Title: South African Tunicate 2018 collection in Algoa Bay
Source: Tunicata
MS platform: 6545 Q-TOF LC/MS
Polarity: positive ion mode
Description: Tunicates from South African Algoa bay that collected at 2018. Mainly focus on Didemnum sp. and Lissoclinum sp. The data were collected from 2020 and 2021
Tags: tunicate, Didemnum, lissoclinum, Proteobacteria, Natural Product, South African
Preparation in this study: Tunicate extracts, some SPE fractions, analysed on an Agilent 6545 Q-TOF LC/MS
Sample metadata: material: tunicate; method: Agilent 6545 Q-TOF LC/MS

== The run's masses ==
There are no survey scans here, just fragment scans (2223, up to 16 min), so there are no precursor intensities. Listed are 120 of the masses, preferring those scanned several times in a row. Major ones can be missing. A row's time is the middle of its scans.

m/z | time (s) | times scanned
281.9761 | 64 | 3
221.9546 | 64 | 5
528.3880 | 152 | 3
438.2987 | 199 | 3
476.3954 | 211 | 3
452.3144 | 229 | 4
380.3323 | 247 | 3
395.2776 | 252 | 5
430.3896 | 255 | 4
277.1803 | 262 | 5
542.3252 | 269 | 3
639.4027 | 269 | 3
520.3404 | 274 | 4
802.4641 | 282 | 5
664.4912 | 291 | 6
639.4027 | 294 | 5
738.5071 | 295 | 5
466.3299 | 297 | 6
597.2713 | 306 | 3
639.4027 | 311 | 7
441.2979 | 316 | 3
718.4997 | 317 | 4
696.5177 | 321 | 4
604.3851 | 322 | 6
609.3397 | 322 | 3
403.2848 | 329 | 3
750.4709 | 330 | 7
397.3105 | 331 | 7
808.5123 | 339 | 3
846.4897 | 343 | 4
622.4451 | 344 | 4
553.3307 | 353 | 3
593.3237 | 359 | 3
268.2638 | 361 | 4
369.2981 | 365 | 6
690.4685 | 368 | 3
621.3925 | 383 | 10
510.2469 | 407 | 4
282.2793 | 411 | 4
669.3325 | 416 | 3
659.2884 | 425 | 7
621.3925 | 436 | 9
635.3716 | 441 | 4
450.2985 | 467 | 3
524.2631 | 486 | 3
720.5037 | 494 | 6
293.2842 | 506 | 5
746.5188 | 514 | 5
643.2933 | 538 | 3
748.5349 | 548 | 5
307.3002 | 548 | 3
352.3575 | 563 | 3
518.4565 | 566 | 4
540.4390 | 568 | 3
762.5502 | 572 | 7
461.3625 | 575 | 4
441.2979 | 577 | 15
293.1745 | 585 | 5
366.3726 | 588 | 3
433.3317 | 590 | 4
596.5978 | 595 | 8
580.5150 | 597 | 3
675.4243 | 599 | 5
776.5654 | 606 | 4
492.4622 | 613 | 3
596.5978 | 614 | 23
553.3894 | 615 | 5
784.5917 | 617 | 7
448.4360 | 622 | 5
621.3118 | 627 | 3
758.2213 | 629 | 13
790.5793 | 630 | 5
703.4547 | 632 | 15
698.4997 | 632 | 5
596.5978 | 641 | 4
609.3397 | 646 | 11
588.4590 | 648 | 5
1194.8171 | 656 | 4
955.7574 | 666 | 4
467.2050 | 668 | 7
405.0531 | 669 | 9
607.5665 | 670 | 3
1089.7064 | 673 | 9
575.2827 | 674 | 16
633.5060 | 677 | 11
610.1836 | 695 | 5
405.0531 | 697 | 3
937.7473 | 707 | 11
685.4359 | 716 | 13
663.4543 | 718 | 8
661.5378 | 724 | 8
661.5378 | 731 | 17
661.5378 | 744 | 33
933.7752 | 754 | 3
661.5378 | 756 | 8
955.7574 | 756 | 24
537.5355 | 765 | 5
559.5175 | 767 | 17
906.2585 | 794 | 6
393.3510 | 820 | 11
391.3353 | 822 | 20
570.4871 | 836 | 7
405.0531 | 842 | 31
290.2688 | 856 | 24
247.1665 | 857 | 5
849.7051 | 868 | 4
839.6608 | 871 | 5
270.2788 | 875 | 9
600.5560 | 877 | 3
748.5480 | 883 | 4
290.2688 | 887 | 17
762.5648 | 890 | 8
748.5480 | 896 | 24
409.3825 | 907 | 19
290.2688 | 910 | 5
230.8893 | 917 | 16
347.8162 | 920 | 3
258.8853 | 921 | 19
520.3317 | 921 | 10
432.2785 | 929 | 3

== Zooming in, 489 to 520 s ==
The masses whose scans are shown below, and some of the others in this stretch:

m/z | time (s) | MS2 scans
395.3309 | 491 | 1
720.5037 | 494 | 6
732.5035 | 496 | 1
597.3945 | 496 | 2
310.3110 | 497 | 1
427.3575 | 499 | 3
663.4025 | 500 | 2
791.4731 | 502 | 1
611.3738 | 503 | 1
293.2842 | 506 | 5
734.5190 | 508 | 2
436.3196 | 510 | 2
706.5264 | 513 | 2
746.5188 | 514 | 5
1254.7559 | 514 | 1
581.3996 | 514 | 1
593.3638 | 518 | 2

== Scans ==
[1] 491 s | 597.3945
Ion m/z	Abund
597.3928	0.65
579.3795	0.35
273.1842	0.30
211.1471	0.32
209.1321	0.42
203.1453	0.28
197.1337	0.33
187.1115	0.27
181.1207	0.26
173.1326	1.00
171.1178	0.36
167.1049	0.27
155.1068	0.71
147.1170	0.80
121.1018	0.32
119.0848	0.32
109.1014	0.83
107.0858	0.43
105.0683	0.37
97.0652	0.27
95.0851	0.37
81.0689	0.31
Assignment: The ion is C40H53O4+.
Peak formulas, by exact mass:
597.3928 = C40H53O4+ precursor
273.1842 = C18H25O2+
211.1471 = C16H19+
209.1321 = C16H17+
187.1115 = C13H15O+
173.1326 = C13H17+
155.1068 = C9H15O2+
147.1170 = C11H15+
121.1018 = C9H13+
119.0848 = C9H11+
109.1014 = C8H13+
107.0858 = C8H11+
97.0652 = C6H9O+
95.0851 = C7H11+
81.0689 = C6H9+

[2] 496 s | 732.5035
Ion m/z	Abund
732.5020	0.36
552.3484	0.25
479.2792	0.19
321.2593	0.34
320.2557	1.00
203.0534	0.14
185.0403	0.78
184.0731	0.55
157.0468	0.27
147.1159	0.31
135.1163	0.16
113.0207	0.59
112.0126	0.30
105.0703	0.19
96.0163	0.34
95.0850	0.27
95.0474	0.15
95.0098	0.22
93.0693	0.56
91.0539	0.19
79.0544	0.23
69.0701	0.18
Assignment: Fragments with one fitting formula: 147.1159 C11H15+, 135.1163 C10H15+, 105.0703 C8H9+, 95.0850 C7H11+, 93.0693 C7H9+, 91.0539 C7H7+, 79.0544 C6H7+, 69.0701 C5H9+.

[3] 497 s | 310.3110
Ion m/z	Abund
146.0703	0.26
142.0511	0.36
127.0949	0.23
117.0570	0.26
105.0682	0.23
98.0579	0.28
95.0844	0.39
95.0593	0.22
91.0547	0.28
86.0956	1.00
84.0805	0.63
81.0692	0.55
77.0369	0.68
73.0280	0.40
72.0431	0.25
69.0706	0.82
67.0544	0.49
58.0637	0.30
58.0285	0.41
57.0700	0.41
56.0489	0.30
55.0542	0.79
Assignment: Tentative composition C20H40NO+.
Peak formulas, by exact mass:
91.0547 = C7H7+
86.0956 = C5H12N+
84.0805 = C5H10N+
81.0692 = C6H9+
69.0706 = C5H9+
67.0544 = C5H7+
58.0285 = C2H4NO+
57.0700 = C4H9+
56.0489 = C3H6N+
55.0542 = C4H7+

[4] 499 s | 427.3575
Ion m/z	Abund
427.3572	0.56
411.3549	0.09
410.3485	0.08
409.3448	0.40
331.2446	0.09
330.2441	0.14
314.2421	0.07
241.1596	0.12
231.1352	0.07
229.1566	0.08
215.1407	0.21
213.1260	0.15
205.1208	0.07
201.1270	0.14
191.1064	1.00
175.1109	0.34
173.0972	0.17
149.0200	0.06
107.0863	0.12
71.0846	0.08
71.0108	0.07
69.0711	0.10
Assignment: The ion is C29H47O2+.
Peak formulas, by exact mass:
427.3572 = C29H47O2+ precursor
409.3448 = C29H45O+ (loss of H2O)
241.1596 = C17H21O+
201.1270 = C14H17O+
191.1064 = C12H15O2+
175.1109 = C12H15O+
107.0863 = C8H11+
71.0846 = C5H11+

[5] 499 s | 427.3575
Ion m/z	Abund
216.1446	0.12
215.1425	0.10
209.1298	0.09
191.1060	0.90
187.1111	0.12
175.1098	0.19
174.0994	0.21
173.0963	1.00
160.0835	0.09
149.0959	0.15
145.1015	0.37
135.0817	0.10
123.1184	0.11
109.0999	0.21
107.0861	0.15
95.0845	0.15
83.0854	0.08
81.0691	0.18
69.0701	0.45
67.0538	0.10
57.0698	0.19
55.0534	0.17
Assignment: The ion is C29H47O2+.
Peak formulas, by exact mass:
215.1425 = C15H19O+
191.1060 = C12H15O2+
187.1111 = C13H15O+
173.0963 = C12H13O+
149.0959 = C10H13O+
145.1015 = C11H13+
107.0861 = C8H11+
95.0845 = C7H11+
83.0854 = C6H11+
81.0691 = C6H9+
69.0701 = C5H9+
67.0538 = C5H7+
57.0698 = C4H9+
55.0534 = C4H7+

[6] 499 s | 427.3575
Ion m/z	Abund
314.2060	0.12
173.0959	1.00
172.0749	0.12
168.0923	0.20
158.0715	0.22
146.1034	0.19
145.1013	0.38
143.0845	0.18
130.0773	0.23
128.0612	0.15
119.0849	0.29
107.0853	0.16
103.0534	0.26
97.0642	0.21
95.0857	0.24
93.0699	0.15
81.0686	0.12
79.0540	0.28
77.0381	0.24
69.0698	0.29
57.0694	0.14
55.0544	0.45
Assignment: Likely formula C29H46O2 ([M+H]+, ion C29H47O2+).
Peak formulas, by exact mass:
173.0959 = C12H13O+
168.0923 = C13H12+•
158.0715 = C11H10O+•
145.1013 = C11H13+
143.0845 = C11H11+
130.0773 = C10H10+•
128.0612 = C10H8+•
119.0849 = C9H11+
107.0853 = C8H11+
103.0534 = C8H7+
97.0642 = C6H9O+
95.0857 = C7H11+
93.0699 = C7H9+
79.0540 = C6H7+
77.0381 = C6H5+
69.0698 = C5H9+
57.0694 = C4H9+
55.0544 = C4H7+
Possible structures for C29H46O2 [M+H]+ (probability):
Stigmast-4-ene-3,6-dione, CCC(CCC(C)C1CCC2C3CC(=O)C4=CC(=O)CCC4(C)C3CCC12C)C(C)C 0.17
Stigmast-5-ene-3,7-dione, CCC(CCC(C)C1CCC2C3C(=O)C=C4CC(=O)CCC4(C)C3CCC12C)C(C)C 0.03
something else 0.80

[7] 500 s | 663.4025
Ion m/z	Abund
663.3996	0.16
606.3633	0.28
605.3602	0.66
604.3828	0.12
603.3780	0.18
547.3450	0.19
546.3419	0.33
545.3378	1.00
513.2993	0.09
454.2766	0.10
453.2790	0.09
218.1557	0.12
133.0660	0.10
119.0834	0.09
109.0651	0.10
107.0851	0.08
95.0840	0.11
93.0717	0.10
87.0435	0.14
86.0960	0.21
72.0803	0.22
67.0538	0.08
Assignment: Fragments with one fitting formula: 109.0651 C7H9O+, 107.0851 C8H11+, 87.0435 C4H7O2+, 86.0960 C5H12N+, 72.0803 C4H10N+, 67.0538 C5H7+.

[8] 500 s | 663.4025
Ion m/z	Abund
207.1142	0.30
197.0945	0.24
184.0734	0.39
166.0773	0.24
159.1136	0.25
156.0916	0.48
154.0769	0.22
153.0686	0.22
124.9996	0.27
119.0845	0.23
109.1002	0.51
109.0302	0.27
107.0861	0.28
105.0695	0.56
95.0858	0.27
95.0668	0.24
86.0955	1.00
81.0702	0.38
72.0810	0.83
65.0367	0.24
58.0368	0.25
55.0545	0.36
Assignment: Fragments with one fitting formula: 109.1002 C8H13+, 107.0861 C8H11+, 105.0695 C8H9+, 95.0858 C7H11+, 81.0702 C6H9+, 72.0810 C4H10N+, 55.0545 C4H7+.

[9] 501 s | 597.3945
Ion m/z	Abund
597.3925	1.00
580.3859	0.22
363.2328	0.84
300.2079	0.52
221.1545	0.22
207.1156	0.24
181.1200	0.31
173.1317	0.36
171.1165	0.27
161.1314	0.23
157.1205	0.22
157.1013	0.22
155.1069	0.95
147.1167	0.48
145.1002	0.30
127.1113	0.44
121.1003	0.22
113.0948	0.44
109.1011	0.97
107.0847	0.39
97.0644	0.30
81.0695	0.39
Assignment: Tentative composition C40H53O4+.
Peak formulas, by exact mass:
597.3925 = C40H53O4+ precursor
363.2328 = C25H31O2+
300.2079 = C20H28O2+•
221.1545 = C14H21O2+
207.1156 = C16H15+
173.1317 = C13H17+
171.1165 = C13H15+
161.1314 = C12H17+
157.1013 = C12H13+
155.1069 = C9H15O2+
147.1167 = C11H15+
145.1002 = C11H13+
127.1113 = C8H15O+
121.1003 = C9H13+
109.1011 = C8H13+
107.0847 = C8H11+
97.0644 = C6H9O+
81.0695 = C6H9+

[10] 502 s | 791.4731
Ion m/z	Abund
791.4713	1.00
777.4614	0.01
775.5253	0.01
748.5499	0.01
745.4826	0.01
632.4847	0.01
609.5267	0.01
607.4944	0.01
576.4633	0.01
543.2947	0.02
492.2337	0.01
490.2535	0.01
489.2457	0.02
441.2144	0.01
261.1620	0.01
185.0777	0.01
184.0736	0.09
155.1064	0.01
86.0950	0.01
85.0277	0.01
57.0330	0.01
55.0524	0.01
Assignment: Fragments with one fitting formula: 85.0277 C4H5O2+, 57.0330 C3H5O+.

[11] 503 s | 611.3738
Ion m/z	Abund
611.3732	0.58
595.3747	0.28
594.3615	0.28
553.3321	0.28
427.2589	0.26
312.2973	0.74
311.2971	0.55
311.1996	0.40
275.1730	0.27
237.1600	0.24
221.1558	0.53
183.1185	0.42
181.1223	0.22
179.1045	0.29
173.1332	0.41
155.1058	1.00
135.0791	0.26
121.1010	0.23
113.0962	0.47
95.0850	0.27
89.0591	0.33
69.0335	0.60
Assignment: Fragments with one fitting formula: 173.1332 C13H17+, 121.1010 C9H13+, 113.0962 C7H13O+, 95.0850 C7H11+, 89.0591 C4H9O2+.

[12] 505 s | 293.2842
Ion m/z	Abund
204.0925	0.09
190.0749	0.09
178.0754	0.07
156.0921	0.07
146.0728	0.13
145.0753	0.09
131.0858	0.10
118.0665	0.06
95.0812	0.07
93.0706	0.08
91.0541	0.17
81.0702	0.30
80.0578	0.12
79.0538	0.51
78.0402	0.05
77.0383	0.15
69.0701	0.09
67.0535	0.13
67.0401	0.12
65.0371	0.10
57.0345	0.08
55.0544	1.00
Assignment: Tentative composition C20H37O+.
Peak formulas, by exact mass:
93.0706 = C7H9+
91.0541 = C7H7+
81.0702 = C6H9+
79.0538 = C6H7+
77.0383 = C6H5+
69.0701 = C5H9+
67.0535 = C5H7+
55.0544 = C4H7+

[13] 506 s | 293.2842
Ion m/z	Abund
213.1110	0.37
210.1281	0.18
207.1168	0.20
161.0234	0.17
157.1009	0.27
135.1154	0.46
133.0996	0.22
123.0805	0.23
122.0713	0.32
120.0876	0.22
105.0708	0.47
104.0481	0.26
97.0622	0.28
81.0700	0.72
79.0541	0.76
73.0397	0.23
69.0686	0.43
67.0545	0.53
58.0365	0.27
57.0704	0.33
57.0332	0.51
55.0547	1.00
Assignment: Tentative composition C20H37O+.

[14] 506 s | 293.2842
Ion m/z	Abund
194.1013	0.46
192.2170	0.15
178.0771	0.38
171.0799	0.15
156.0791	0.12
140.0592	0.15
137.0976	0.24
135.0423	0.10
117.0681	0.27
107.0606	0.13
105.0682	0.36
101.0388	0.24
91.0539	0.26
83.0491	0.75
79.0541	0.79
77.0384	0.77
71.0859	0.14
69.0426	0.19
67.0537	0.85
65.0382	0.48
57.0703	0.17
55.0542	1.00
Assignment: Tentative composition C20H37O+.
Peak formulas, by exact mass:
91.0539 = C7H7+
83.0491 = C5H7O+
79.0541 = C6H7+
77.0384 = C6H5+
71.0859 = C5H11+
67.0537 = C5H7+
65.0382 = C5H5+
57.0703 = C4H9+
55.0542 = C4H7+

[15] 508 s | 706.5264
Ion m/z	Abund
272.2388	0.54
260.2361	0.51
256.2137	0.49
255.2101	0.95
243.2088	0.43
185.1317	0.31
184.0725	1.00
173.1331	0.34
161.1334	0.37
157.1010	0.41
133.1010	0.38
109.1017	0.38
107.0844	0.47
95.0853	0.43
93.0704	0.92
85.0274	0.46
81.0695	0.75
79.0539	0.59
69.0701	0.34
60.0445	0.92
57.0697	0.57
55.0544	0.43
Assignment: Fragments with one fitting formula: 173.1331 C13H17+, 157.1010 C12H13+, 133.1010 C10H13+, 109.1017 C8H13+, 95.0853 C7H11+, 93.0704 C7H9+, 81.0695 C6H9+, 79.0539 C6H7+, 69.0701 C5H9+, 60.0445 C2H6NO+, 57.0697 C4H9+, 55.0544 C4H7+.

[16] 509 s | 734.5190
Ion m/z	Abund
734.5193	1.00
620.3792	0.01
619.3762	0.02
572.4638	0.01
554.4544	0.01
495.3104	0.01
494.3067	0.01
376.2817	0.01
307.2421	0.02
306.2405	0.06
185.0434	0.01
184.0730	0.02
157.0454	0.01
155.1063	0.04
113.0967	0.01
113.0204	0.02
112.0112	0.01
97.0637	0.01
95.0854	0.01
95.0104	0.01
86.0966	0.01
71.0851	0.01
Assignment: Losses from the precursor: C6H10O5 to 572.4638, C6H12O6 to 554.4544. Fragments with one fitting formula: 113.0967 C7H13O+, 95.0854 C7H11+, 86.0966 C5H12N+, 71.0851 C5H11+.

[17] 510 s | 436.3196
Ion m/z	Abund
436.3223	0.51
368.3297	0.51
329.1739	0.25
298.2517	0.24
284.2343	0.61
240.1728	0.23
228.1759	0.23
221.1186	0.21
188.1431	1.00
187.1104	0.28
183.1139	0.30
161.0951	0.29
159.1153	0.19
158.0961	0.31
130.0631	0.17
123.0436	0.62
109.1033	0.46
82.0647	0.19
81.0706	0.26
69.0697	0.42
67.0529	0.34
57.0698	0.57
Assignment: Fragments with one fitting formula: 158.0961 C11H12N+, 82.0647 C5H8N+, 81.0706 C6H9+, 69.0697 C5H9+, 57.0698 C4H9+.

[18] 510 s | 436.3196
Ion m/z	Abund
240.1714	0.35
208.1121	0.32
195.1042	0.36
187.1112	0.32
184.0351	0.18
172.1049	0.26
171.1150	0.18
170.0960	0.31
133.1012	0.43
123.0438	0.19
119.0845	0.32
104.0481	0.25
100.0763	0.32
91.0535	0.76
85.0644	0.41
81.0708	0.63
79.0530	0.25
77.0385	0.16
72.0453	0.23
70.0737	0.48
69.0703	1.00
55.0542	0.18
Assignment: Fragments with one fitting formula: 170.0960 C12H12N+, 133.1012 C10H13+, 100.0763 C5H10NO+, 91.0535 C7H7+, 77.0385 C6H5+, 69.0703 C5H9+, 55.0542 C4H7+.

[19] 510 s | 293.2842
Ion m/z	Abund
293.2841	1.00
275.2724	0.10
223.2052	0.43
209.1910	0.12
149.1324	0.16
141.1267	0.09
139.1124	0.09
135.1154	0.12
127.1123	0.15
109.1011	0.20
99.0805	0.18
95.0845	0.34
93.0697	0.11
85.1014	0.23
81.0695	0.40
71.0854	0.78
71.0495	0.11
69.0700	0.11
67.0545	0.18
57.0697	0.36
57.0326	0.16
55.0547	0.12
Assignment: The ion is C20H37O+.
Peak formulas, by exact mass:
293.2841 = C20H37O+ precursor
275.2724 = C20H35+ (loss of H2O)
223.2052 = C15H27O+ (loss of C5H10)
209.1910 = C14H25O+ (loss of C6H12)
149.1324 = C11H17+
141.1267 = C9H17O+
139.1124 = C9H15O+
127.1123 = C8H15O+
109.1011 = C8H13+
99.0805 = C6H11O+
95.0845 = C7H11+
93.0697 = C7H9+
85.1014 = C6H13+
81.0695 = C6H9+
71.0854 = C5H11+
71.0495 = C4H7O+
69.0700 = C5H9+
67.0545 = C5H7+
57.0697 = C4H9+
57.0326 = C3H5O+
55.0547 = C4H7+

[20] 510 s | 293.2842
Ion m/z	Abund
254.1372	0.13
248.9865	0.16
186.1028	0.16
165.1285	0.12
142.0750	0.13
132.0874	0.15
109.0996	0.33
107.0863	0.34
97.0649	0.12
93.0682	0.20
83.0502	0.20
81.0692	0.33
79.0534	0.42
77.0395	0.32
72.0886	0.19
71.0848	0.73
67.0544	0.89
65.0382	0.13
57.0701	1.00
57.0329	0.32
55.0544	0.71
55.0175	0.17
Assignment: The ion is C20H37O+.
Peak formulas, by exact mass:
107.0863 = C8H11+
97.0649 = C6H9O+
81.0692 = C6H9+
79.0534 = C6H7+
77.0395 = C6H5+
71.0848 = C5H11+
67.0544 = C5H7+
65.0382 = C5H5+
57.0701 = C4H9+
57.0329 = C3H5O+
55.0544 = C4H7+
55.0175 = C3H3O+

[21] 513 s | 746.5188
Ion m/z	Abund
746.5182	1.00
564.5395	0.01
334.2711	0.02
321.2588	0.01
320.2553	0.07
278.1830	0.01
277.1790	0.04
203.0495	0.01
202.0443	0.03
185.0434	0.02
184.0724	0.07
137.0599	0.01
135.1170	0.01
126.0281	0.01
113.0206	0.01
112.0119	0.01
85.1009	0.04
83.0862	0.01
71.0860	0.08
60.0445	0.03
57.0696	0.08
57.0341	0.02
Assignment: Fragments with one fitting formula: 135.1170 C10H15+, 85.1009 C6H13+, 83.0862 C6H11+, 71.0860 C5H11+, 60.0445 C2H6NO+, 57.0696 C4H9+, 57.0341 C3H5O+.

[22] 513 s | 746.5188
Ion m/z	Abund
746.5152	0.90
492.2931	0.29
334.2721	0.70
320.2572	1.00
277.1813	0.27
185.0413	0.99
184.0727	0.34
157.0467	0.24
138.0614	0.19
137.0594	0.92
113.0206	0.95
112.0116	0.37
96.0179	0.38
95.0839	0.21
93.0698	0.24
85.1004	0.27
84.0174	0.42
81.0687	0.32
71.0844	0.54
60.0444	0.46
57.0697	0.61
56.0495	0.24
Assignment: Tentative formulas, best first: C41H73NNaO9+ 0.16. Fragments with one fitting formula: 93.0698 C7H9+, 85.1004 C6H13+, 60.0444 C2H6NO+, 57.0697 C4H9+, 56.0495 C3H6N+.

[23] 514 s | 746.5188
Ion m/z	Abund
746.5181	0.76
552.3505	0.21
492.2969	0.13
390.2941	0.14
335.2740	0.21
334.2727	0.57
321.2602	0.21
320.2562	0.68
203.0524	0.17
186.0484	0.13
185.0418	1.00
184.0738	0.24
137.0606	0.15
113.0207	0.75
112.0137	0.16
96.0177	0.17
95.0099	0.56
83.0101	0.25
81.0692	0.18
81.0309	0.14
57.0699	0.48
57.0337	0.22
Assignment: Fragments with one fitting formula: 81.0692 C6H9+, 57.0699 C4H9+, 57.0337 C3H5O+.

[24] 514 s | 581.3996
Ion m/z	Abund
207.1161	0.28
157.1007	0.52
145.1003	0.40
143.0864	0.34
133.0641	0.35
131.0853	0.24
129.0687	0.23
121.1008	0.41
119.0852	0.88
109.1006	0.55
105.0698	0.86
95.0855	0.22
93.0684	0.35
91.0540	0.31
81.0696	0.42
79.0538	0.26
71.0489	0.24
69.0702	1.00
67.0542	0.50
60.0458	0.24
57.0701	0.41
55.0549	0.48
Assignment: Fragments with one fitting formula: 157.1007 C12H13+, 145.1003 C11H13+, 131.0853 C10H11+, 121.1008 C9H13+, 119.0852 C9H11+, 109.1006 C8H13+, 105.0698 C8H9+, 95.0855 C7H11+, 91.0540 C7H7+, 81.0696 C6H9+, 79.0538 C6H7+, 69.0702 C5H9+, 67.0542 C5H7+, 57.0701 C4H9+, 55.0549 C4H7+.

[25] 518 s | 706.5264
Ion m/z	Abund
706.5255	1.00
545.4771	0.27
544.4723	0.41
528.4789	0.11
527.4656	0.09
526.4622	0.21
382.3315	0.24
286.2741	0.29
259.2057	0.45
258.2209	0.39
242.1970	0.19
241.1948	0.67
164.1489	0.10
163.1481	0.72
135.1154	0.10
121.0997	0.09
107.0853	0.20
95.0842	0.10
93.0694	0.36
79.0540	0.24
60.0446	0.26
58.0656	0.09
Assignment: A weak lead: HexCer 35:4;O3, C41H73NO9, [M+H-H2O]+.
Peak formulas, by exact mass:
706.5255 = C41H72NO8+ precursor
545.4771 = C32H65O6+
544.4723 = C35H62NO3+
528.4789 = C35H62NO2+
526.4622 = C35H60NO2+
382.3315 = C23H44NO3+
286.2741 = C17H36NO2+
259.2057 = C18H27O+
258.2209 = C18H28N+
241.1948 = C18H25+
163.1481 = C12H19+
107.0853 = C8H11+
93.0694 = C7H9+
79.0540 = C6H7+
60.0446 = C2H6NO+
58.0656 = C3H8N+

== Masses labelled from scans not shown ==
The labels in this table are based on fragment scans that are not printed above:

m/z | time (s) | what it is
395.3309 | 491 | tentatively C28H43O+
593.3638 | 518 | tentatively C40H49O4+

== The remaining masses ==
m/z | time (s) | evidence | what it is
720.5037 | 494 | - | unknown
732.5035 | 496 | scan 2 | unknown
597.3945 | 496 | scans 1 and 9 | C40H53O4+
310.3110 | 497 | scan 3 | tentatively C20H40NO+
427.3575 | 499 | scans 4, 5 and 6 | probably C29H46O2 [M+H]+
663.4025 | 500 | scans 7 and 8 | unknown
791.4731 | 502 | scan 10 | unknown
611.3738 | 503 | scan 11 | unknown
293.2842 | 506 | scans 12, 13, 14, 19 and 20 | tentatively C20H37O+
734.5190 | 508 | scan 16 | unknown
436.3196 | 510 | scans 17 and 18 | unknown
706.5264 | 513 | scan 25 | tentatively HexCer 35:4;O3, C41H73NO9 [M+H-H2O]+
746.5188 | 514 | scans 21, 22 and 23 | unknown
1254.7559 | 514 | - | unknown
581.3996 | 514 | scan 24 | unknown